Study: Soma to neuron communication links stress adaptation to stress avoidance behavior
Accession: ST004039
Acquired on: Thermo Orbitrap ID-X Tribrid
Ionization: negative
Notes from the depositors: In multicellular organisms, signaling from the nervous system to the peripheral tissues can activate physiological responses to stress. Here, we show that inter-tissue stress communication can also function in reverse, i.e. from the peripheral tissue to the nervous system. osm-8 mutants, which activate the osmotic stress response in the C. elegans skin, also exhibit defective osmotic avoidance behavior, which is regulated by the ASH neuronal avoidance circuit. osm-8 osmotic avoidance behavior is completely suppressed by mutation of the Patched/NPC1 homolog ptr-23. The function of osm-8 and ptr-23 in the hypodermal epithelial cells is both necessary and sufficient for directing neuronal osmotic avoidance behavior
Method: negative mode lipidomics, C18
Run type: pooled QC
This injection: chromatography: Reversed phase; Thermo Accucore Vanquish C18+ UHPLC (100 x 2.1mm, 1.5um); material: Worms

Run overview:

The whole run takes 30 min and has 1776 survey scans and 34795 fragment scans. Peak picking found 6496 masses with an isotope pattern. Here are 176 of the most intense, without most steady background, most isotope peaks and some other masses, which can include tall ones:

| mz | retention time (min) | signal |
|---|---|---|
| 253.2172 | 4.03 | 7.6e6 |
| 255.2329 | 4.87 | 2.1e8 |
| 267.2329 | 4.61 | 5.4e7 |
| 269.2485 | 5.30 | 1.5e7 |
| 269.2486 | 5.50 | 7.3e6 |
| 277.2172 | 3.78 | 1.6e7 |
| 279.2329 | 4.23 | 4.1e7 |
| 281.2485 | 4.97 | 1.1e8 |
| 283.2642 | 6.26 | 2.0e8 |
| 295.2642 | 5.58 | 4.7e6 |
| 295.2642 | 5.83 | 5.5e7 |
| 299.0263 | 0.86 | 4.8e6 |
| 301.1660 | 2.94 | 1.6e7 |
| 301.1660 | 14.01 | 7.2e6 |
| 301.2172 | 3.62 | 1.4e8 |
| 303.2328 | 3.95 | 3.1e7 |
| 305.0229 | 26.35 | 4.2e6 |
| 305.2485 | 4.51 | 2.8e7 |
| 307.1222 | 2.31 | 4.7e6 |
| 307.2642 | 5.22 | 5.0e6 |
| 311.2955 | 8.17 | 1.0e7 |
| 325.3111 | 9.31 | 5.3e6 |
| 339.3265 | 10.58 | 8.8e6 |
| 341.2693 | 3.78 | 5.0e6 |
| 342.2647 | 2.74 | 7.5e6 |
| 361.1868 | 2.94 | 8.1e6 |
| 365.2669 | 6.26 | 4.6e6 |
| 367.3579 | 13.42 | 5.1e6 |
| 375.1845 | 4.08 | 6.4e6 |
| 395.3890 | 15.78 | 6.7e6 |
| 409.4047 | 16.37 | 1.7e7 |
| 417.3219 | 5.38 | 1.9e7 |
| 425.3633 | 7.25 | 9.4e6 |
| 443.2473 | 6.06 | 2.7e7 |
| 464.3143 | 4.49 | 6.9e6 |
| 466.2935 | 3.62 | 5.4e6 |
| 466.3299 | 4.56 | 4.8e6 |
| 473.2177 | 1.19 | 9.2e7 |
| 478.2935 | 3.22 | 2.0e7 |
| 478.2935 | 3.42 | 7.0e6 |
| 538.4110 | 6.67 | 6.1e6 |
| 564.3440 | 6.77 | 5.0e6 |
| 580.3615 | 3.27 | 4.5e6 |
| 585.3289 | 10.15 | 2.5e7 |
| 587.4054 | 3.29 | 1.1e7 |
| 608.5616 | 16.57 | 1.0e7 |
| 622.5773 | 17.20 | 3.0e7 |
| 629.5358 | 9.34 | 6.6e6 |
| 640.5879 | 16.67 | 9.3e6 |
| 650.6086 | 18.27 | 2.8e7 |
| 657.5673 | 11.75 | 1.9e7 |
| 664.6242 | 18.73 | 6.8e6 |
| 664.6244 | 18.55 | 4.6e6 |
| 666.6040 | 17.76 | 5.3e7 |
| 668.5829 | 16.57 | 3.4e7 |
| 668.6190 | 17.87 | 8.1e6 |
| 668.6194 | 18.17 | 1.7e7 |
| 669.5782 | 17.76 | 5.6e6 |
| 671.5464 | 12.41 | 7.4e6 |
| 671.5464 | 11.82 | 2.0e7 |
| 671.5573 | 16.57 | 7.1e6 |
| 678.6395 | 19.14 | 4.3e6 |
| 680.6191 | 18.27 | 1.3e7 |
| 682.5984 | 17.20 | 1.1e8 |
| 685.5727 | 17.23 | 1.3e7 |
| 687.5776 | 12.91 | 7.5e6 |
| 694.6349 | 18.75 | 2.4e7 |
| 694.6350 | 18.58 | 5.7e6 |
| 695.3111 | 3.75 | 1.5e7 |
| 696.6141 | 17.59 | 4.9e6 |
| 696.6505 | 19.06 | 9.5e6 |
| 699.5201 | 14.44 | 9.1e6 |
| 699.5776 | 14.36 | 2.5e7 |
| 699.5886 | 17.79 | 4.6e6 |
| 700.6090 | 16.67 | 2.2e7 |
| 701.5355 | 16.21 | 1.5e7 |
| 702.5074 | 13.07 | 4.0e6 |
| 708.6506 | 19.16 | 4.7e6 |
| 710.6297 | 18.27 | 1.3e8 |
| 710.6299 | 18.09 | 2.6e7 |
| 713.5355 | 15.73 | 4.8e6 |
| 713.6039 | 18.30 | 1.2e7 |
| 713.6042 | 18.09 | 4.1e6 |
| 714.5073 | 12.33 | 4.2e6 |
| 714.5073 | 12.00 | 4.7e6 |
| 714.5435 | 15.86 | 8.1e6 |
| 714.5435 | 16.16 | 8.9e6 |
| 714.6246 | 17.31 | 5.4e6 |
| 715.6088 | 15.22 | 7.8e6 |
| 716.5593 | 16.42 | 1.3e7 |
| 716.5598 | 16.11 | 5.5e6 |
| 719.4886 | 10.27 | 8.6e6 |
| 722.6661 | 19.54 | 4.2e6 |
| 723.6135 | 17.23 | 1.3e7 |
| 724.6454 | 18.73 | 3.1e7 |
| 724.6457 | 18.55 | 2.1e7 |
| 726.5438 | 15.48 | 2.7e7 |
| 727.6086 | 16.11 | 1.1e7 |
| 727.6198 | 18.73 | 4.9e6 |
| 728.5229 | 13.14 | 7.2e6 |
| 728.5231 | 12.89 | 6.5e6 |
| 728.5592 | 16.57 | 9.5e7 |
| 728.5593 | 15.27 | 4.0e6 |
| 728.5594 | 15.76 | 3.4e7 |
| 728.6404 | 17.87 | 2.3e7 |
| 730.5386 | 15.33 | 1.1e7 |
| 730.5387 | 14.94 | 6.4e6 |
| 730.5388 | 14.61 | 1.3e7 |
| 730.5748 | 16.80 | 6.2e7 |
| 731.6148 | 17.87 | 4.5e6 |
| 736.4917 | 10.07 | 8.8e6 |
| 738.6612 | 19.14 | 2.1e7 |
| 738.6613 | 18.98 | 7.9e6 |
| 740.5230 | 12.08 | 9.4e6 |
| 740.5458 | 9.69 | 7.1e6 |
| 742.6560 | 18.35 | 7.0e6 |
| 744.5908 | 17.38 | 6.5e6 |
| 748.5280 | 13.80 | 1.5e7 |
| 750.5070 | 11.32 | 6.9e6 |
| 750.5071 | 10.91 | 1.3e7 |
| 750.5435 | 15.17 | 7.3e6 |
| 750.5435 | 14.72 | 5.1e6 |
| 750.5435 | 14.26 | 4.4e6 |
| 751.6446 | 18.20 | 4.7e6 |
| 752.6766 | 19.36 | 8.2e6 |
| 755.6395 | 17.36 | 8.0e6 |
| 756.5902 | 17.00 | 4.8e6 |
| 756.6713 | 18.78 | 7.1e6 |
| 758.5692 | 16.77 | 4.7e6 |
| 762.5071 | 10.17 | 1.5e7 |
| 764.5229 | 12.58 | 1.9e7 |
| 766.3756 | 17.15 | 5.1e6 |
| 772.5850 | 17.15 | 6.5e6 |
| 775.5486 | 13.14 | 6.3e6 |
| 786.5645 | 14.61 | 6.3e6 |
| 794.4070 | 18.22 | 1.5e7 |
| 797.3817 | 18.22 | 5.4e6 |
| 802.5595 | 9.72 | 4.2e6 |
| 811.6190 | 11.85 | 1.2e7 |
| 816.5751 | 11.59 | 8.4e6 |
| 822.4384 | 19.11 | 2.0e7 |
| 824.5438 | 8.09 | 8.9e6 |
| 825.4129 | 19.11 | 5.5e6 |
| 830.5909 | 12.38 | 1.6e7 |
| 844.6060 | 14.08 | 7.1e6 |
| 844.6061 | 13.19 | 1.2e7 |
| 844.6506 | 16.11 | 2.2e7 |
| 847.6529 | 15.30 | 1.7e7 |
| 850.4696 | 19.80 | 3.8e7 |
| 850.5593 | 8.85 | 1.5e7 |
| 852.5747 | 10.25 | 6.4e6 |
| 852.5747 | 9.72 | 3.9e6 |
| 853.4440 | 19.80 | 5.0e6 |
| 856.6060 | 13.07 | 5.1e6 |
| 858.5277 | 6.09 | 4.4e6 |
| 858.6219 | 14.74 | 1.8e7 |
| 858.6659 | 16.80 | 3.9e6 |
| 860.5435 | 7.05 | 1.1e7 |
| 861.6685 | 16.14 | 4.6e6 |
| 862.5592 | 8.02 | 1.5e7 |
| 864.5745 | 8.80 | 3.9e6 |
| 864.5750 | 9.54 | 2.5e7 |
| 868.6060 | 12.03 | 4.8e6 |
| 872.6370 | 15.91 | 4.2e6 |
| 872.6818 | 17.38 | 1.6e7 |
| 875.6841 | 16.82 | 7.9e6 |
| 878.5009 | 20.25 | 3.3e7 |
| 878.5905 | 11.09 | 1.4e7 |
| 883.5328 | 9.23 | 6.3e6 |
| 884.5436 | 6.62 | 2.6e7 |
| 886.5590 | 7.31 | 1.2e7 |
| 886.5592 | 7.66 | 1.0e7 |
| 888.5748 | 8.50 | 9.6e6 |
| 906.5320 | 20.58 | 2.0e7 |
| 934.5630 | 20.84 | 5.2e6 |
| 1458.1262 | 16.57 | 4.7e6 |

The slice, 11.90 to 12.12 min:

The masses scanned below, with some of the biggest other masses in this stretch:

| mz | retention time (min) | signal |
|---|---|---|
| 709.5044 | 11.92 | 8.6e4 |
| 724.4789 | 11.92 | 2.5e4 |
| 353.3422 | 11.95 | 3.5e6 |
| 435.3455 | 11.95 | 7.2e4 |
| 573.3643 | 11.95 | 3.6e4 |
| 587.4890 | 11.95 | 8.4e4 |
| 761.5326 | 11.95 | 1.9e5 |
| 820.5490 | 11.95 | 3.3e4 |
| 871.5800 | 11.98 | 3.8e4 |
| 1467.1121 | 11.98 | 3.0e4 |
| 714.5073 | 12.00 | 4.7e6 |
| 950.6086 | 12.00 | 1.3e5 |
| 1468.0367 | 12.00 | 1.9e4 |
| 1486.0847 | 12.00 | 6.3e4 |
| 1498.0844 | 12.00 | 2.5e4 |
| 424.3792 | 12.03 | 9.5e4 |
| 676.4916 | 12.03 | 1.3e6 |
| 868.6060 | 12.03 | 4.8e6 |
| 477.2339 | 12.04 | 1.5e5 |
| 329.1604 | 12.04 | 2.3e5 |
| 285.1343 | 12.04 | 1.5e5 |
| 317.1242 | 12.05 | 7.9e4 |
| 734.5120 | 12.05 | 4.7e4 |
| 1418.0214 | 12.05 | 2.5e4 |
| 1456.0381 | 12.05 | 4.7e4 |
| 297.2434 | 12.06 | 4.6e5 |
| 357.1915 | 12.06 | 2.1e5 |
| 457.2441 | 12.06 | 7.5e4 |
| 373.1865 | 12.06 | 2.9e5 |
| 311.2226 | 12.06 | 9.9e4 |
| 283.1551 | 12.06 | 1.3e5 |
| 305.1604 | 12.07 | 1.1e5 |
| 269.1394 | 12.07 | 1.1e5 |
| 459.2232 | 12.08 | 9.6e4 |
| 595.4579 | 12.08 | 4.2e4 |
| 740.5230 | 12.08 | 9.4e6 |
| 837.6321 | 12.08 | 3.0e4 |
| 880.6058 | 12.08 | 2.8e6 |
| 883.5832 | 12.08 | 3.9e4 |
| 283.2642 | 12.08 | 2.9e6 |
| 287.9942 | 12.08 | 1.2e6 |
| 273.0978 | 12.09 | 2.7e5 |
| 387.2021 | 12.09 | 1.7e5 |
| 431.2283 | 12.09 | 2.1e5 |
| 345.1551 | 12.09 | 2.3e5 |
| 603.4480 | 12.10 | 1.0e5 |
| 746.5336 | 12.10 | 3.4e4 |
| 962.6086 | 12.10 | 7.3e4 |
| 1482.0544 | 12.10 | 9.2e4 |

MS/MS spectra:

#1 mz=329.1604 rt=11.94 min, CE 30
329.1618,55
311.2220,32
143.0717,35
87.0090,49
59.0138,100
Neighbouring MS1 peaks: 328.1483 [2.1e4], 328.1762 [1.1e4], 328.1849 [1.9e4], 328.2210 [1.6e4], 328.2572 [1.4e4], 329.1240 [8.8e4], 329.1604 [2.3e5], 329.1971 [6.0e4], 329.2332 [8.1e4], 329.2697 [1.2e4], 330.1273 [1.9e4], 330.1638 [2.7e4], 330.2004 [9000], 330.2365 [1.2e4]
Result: Best ion formula, uncertain: C16H25O7-. This scan alone may not settle the call. Confidence 0.89. The spectrum may be mixed.
Peak assignments:
329.1618 C16H25O7- precursor
143.0717 C7H11O3-
87.0090 C3H3O3-
59.0138 C2H3O2-

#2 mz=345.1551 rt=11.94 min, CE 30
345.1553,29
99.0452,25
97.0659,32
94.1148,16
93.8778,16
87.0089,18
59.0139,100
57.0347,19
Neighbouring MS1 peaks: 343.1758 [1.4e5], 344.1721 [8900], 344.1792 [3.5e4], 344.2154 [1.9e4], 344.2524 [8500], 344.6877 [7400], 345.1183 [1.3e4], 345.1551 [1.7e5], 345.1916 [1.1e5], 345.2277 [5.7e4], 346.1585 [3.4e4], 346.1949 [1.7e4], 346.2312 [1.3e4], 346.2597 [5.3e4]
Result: Best ion formula, uncertain: C16H25O8-. Confidence 0.81. The spectrum may be mixed.
Peak assignments:
345.1553 C16H25O8- precursor
99.0452 C5H7O2-
97.0659 C6H9O-
87.0089 C3H3O3-
59.0139 C2H3O2-
57.0347 C3H5O-

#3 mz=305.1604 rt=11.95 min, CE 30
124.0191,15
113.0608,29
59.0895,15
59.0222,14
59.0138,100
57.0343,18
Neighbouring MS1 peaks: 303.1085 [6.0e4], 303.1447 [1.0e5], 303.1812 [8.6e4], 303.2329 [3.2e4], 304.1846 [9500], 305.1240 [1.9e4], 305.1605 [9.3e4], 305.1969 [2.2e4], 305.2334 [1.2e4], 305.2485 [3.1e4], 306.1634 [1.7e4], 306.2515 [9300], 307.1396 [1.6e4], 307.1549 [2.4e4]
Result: Best ion formula, uncertain: C14H25O7-. Confidence 0.57.
Peak assignments:
113.0608 C6H9O2-
59.0138 C2H3O2-
57.0343 C3H5O-

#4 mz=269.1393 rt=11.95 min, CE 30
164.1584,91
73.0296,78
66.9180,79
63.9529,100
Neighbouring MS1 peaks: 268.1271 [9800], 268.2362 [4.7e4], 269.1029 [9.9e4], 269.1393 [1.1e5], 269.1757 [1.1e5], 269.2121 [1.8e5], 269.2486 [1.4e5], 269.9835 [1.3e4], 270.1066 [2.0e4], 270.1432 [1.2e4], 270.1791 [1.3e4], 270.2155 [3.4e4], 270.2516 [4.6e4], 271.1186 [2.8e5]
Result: Best ion formula, uncertain: C14H21O5-. This scan alone may not settle the call. The spectrum may be mixed.

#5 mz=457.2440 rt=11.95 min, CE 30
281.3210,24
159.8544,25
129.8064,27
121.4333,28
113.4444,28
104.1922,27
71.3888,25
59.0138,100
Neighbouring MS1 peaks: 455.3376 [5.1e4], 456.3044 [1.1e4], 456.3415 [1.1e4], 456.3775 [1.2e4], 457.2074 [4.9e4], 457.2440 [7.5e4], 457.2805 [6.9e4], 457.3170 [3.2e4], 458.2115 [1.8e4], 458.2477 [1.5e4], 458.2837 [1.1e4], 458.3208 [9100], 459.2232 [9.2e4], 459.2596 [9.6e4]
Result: Best ion formula, uncertain: C23H37O9-. This scan alone may not settle the call. Much of the strong signal is not assigned to this ion. The spectrum may be mixed.

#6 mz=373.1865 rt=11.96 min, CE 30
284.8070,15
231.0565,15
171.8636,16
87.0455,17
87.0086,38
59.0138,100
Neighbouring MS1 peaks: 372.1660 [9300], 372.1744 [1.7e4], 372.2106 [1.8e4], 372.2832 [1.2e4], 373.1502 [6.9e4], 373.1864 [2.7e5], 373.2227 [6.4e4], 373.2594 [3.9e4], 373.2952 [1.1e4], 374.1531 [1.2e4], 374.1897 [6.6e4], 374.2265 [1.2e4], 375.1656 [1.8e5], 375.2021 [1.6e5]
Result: Best ion formula, uncertain: C18H29O8-. Confidence 0.72.
Peak assignments:
87.0455 C4H7O2-
87.0086 C3H3O3-
59.0138 C2H3O2-

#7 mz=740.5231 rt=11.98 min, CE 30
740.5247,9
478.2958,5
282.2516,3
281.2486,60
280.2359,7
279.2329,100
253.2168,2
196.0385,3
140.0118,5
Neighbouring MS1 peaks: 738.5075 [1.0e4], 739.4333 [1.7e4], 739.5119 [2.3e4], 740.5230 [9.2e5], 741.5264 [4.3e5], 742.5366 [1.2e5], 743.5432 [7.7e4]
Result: Level 3: PE 18:1_18:2 | C41H76NO8P | [M-H]-. Double-bond positions are not determined.
Peak assignments:
740.5247 C41H75NO8P- precursor
281.2486 C18H33O2-
279.2329 C18H31O2-
140.0118 C2H7NO4P-

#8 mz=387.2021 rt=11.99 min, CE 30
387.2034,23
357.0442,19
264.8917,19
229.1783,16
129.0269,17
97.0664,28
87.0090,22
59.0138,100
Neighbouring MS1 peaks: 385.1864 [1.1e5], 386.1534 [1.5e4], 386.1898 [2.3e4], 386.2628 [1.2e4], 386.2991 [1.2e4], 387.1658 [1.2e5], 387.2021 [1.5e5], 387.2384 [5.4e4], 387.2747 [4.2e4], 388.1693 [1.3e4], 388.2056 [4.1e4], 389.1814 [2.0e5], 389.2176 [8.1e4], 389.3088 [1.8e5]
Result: Ion formula C19H31O8-; adduct and structure open. Confidence 1.00.
Peak assignments:
387.2034 C19H31O8- precursor
97.0664 C6H9O-
87.0090 C3H3O3-
59.0138 C2H3O2-

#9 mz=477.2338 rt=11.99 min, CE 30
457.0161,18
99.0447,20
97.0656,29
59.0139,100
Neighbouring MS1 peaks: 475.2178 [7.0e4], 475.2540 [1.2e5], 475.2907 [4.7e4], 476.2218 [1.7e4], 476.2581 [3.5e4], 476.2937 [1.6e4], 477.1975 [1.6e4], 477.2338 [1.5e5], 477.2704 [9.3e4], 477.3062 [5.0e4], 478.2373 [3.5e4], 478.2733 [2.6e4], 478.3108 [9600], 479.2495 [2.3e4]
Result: Ion formula C22H37O11-; adduct and structure open. Confidence 0.91.
Peak assignments:
99.0447 C5H7O2-
97.0656 C6H9O-
59.0139 C2H3O2-

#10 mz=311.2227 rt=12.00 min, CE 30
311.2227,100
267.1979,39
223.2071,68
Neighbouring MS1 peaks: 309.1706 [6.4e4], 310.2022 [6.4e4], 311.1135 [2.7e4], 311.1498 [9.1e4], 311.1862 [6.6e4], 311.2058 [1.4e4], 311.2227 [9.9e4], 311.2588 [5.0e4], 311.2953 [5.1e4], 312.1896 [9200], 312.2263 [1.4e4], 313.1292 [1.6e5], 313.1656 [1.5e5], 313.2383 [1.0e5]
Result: Ion formula C18H31O4-; adduct and structure open. Confidence 0.98.
Peak assignments:
311.2227 C18H31O4- precursor
223.2071 C15H27O- loss of C3H4O3

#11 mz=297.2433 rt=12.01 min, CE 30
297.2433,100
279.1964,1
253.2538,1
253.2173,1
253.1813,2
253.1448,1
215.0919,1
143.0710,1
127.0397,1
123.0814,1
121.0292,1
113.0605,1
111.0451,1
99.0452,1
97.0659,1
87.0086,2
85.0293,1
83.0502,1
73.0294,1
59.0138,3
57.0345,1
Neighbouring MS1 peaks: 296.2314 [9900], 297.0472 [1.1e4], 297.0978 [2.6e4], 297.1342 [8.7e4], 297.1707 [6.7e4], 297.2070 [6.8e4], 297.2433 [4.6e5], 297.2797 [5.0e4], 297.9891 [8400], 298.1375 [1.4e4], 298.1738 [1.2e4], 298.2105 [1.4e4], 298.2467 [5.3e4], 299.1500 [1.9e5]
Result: Likely formula C18H34O3 ([M-H]-, ion C18H33O3-). Confidence 0.80.
Peak assignments:
297.2433 C18H33O3- precursor
253.2538 C17H33O- loss of CO2
253.2173 C16H29O2- loss of C2H4O
253.1813 C15H25O3- loss of C3H8
143.0710 C7H11O3-
127.0397 C6H7O3-
123.0814 C8H11O-
113.0605 C6H9O2-
111.0451 C6H7O2-
99.0452 C5H7O2-
97.0659 C6H9O-
87.0086 C3H3O3-
85.0293 C4H5O2-
83.0502 C5H7O-
73.0294 C3H5O2-
59.0138 C2H3O2-
57.0345 C3H5O-

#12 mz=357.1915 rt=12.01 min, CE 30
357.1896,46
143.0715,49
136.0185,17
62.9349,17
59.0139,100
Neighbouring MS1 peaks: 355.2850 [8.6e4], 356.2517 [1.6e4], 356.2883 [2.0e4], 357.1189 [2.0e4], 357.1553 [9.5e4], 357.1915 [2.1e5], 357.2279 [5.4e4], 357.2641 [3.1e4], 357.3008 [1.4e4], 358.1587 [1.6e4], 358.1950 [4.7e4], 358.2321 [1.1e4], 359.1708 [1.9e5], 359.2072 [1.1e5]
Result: Ion formula C18H29O7-; adduct and structure open. Confidence 0.94.
Peak assignments:
357.1896 C18H29O7- precursor
143.0715 C7H11O3-
59.0139 C2H3O2-

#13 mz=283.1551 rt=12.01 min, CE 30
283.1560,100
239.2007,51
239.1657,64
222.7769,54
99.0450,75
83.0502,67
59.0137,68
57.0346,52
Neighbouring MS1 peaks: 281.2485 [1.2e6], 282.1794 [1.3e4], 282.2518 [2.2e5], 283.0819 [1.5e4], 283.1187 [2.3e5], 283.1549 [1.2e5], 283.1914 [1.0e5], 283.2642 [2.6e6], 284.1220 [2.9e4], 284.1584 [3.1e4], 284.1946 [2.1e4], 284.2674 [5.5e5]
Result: Ion formula C15H23O5-; adduct and structure open. Confidence 1.00.
Peak assignments:
283.1560 C15H23O5- precursor
239.1657 C14H23O3- loss of CO2
99.0450 C5H7O2-
83.0502 C5H7O-
59.0137 C2H3O2-
57.0346 C3H5O-

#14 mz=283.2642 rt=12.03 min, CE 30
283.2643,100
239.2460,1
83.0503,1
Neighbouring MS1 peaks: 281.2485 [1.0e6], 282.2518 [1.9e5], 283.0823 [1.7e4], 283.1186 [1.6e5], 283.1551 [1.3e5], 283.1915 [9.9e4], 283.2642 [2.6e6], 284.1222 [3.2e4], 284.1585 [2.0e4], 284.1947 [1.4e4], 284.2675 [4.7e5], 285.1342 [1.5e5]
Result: Ion formula C18H35O2-; adduct and structure open. This scan alone may not settle the call. Confidence 0.96.
Peak assignments:
283.2643 C18H35O2- precursor
83.0503 C5H7O-

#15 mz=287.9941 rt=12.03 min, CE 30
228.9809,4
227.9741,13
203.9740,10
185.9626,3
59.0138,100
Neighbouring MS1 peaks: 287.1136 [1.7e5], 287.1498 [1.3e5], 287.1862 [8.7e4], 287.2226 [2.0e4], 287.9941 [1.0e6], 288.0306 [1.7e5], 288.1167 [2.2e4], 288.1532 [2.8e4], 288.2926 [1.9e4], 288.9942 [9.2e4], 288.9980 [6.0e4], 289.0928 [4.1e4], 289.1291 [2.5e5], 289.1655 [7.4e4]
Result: Ranked ion formulas (unconfirmed): C8H8N3O5P2-, score 0.55; C6H11NO8PS-, score 0.23. The first would be C8H9N3O5P2 as [M-H]-. Assuming C8H8N3O5P2-: assigned product ions: 227.9741 C6H4N3O3P2-, 203.9740 C4H4N3O3P2-, 59.0138 C2H3O2-. Neutral losses: C2H4O2 to 227.9741.

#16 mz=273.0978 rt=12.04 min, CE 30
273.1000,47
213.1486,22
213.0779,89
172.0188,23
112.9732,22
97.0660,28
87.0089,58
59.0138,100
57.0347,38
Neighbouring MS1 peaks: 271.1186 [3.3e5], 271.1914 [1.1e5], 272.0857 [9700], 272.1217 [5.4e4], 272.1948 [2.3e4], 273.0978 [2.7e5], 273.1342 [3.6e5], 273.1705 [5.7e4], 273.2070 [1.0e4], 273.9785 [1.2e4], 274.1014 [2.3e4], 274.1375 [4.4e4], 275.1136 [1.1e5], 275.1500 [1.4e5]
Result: Ion formula C12H17O7-; adduct and structure open. Confidence 0.99.
Peak assignments:
273.1000 C12H17O7- precursor
97.0660 C6H9O-
87.0089 C3H3O3-
59.0138 C2H3O2-
57.0347 C3H5O-

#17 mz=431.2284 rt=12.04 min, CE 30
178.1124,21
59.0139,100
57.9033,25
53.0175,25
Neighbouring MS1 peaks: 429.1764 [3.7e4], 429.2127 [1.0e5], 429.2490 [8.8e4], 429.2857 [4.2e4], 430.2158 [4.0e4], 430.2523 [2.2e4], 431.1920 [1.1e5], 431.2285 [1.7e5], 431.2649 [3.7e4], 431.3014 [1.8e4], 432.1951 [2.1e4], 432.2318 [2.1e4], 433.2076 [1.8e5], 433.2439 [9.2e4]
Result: Ion formula C21H35O9-; adduct and structure open. This scan alone may not settle the call. Confidence 0.95.
Peak assignments:
59.0139 C2H3O2-

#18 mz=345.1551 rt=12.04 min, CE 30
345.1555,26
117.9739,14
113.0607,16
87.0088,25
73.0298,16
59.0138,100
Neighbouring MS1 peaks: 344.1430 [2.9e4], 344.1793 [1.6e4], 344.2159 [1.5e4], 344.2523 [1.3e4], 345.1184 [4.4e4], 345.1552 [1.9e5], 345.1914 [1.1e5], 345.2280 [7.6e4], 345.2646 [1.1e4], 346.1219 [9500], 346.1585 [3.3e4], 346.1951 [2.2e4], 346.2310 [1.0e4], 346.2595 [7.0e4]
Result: Ion formula C16H25O8-; adduct and structure open. Confidence 0.97.
Peak assignments:
345.1555 C16H25O8- precursor
113.0607 C6H9O2-
87.0088 C3H3O3-
73.0298 C3H5O2-
59.0138 C2H3O2-

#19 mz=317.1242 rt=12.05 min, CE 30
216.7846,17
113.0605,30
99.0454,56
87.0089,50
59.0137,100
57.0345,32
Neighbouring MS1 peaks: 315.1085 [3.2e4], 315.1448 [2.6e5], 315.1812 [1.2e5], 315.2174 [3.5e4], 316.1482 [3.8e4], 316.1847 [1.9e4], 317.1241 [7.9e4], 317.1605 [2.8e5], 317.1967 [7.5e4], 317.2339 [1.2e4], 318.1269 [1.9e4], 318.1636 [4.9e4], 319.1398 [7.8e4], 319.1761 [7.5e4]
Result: Best ion formula, uncertain: C14H21O8-. Confidence 0.57. The spectrum may be mixed.
Peak assignments:
113.0605 C6H9O2-
99.0454 C5H7O2-
87.0089 C3H3O3-
59.0137 C2H3O2-
57.0345 C3H5O-

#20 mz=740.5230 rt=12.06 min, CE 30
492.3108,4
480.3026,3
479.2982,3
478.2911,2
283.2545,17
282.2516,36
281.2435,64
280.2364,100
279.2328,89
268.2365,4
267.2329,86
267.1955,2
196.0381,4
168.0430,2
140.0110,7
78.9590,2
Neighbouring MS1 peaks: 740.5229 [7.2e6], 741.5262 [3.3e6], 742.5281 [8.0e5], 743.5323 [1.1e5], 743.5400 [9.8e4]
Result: Ion formula C41H75NO8P-; adduct and structure open. Much of the strong signal is not assigned to this ion.

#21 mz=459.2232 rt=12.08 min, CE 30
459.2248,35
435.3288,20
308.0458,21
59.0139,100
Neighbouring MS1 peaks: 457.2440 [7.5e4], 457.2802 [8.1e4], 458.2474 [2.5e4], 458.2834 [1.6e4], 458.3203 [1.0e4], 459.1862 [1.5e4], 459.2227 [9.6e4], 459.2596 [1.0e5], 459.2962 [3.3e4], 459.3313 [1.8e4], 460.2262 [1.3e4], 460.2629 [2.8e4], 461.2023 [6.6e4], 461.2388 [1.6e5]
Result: Ion formula C22H35O10-; adduct and structure open. This scan alone may not settle the call. Confidence 0.91. The spectrum may be mixed.
Peak assignments:
459.2248 C22H35O10- precursor
59.0139 C2H3O2-

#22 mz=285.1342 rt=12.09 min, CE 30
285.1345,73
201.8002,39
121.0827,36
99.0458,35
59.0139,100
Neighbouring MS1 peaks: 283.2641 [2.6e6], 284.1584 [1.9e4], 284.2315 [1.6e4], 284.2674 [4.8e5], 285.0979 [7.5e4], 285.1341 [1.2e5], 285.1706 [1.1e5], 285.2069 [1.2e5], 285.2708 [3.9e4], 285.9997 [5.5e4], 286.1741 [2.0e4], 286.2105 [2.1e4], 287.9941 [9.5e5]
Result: Best ion formula, uncertain: C14H21O6-. Confidence 0.79. The spectrum may be mixed.
Peak assignments:
285.1345 C14H21O6- precursor
99.0458 C5H7O2-
59.0139 C2H3O2-

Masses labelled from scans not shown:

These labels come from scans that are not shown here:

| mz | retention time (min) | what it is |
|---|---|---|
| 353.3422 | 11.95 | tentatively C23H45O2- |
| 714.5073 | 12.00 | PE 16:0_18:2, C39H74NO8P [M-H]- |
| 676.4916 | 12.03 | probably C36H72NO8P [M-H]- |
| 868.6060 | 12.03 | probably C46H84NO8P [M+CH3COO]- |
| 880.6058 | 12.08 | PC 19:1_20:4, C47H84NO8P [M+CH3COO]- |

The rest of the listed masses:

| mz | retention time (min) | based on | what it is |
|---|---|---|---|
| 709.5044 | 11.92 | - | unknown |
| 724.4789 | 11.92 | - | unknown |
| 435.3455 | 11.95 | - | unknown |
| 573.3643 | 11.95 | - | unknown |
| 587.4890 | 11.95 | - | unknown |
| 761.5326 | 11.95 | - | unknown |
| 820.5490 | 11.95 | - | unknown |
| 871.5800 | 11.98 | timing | probably [M+NO3]- of the molecule that gives 868.6060 (C46H84NO8P) |
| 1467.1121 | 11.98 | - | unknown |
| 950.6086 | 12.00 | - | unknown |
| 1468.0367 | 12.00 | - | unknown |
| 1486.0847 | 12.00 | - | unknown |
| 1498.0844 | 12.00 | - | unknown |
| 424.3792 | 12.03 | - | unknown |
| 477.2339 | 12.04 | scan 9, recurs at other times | C22H37O11- (perhaps background, or a peak's tail) |
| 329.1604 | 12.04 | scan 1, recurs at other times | tentatively C16H25O7- (the spectrum may be mixed) (perhaps background, or a peak's tail) |
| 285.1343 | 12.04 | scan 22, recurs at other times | tentatively C14H21O6- (the spectrum may be mixed) (perhaps background, or a peak's tail) |
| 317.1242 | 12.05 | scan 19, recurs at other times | tentatively C14H21O8- (the spectrum may be mixed) (perhaps background, or a peak's tail) |
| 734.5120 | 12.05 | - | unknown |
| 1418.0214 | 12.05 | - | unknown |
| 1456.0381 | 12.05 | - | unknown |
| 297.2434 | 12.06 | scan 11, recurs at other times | probably C18H34O3 [M-H]- (perhaps background, or a peak's tail) |
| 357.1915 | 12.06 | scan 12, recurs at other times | C18H29O7- (perhaps background, or a peak's tail) |
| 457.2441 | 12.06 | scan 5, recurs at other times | tentatively C23H37O9- (the spectrum may be mixed) (perhaps background, or a peak's tail) |
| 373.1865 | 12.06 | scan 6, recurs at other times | tentatively C18H29O8- (perhaps background, or a peak's tail) |
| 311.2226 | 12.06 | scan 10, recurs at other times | C18H31O4- (perhaps background, or a peak's tail) |
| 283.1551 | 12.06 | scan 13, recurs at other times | C15H23O5- (perhaps background, or a peak's tail) |
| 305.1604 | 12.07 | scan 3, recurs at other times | tentatively C14H25O7- (perhaps background, or a peak's tail) |
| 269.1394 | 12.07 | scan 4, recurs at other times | tentatively C14H21O5- (the spectrum may be mixed) (perhaps background, or a peak's tail) |
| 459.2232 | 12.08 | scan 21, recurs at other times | probably C22H35O10- (the spectrum may be mixed) (perhaps background, or a peak's tail) |
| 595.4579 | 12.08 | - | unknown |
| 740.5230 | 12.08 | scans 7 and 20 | PE 18:1_18:2, C41H76NO8P [M-H]- |
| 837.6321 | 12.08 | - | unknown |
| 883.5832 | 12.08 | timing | probably [M+NO3]- of the molecule that gives 880.6058 (PC 19:1_20:4) |
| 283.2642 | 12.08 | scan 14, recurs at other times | probably C18H35O2- (perhaps background, or a peak's tail) |
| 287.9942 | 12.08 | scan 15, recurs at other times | unknown (perhaps background, or a peak's tail) |
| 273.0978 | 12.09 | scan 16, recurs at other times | C12H17O7- (perhaps background, or a peak's tail) |
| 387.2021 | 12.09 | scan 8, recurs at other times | C19H31O8- (perhaps background, or a peak's tail) |
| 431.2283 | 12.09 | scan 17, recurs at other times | probably C21H35O9- (perhaps background, or a peak's tail) |
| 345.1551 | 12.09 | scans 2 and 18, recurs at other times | tentatively C16H25O8- (the spectrum may be mixed) (perhaps background, or a peak's tail) |
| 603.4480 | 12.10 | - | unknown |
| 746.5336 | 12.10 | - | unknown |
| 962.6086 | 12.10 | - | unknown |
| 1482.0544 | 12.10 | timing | probably [2M-H]- of the molecule that gives 740.5230 (PE 18:1_18:2) |

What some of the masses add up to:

- At 12.03 min, 2 masses probably come from one molecule, C46H84NO8P: 868.6060 [M+CH3COO]- and 871.5800 [M+NO3]-.
- At 12.08 min, 2 masses probably come from one molecule, PE 18:1_18:2 (C41H76NO8P): 740.5230 [M-H]- and 1482.0544 [2M-H]-.
- At 12.08 min, 2 masses probably come from one molecule, PC 19:1_20:4 (C47H84NO8P): 880.6058 [M+CH3COO]- and 883.5832 [M+NO3]-.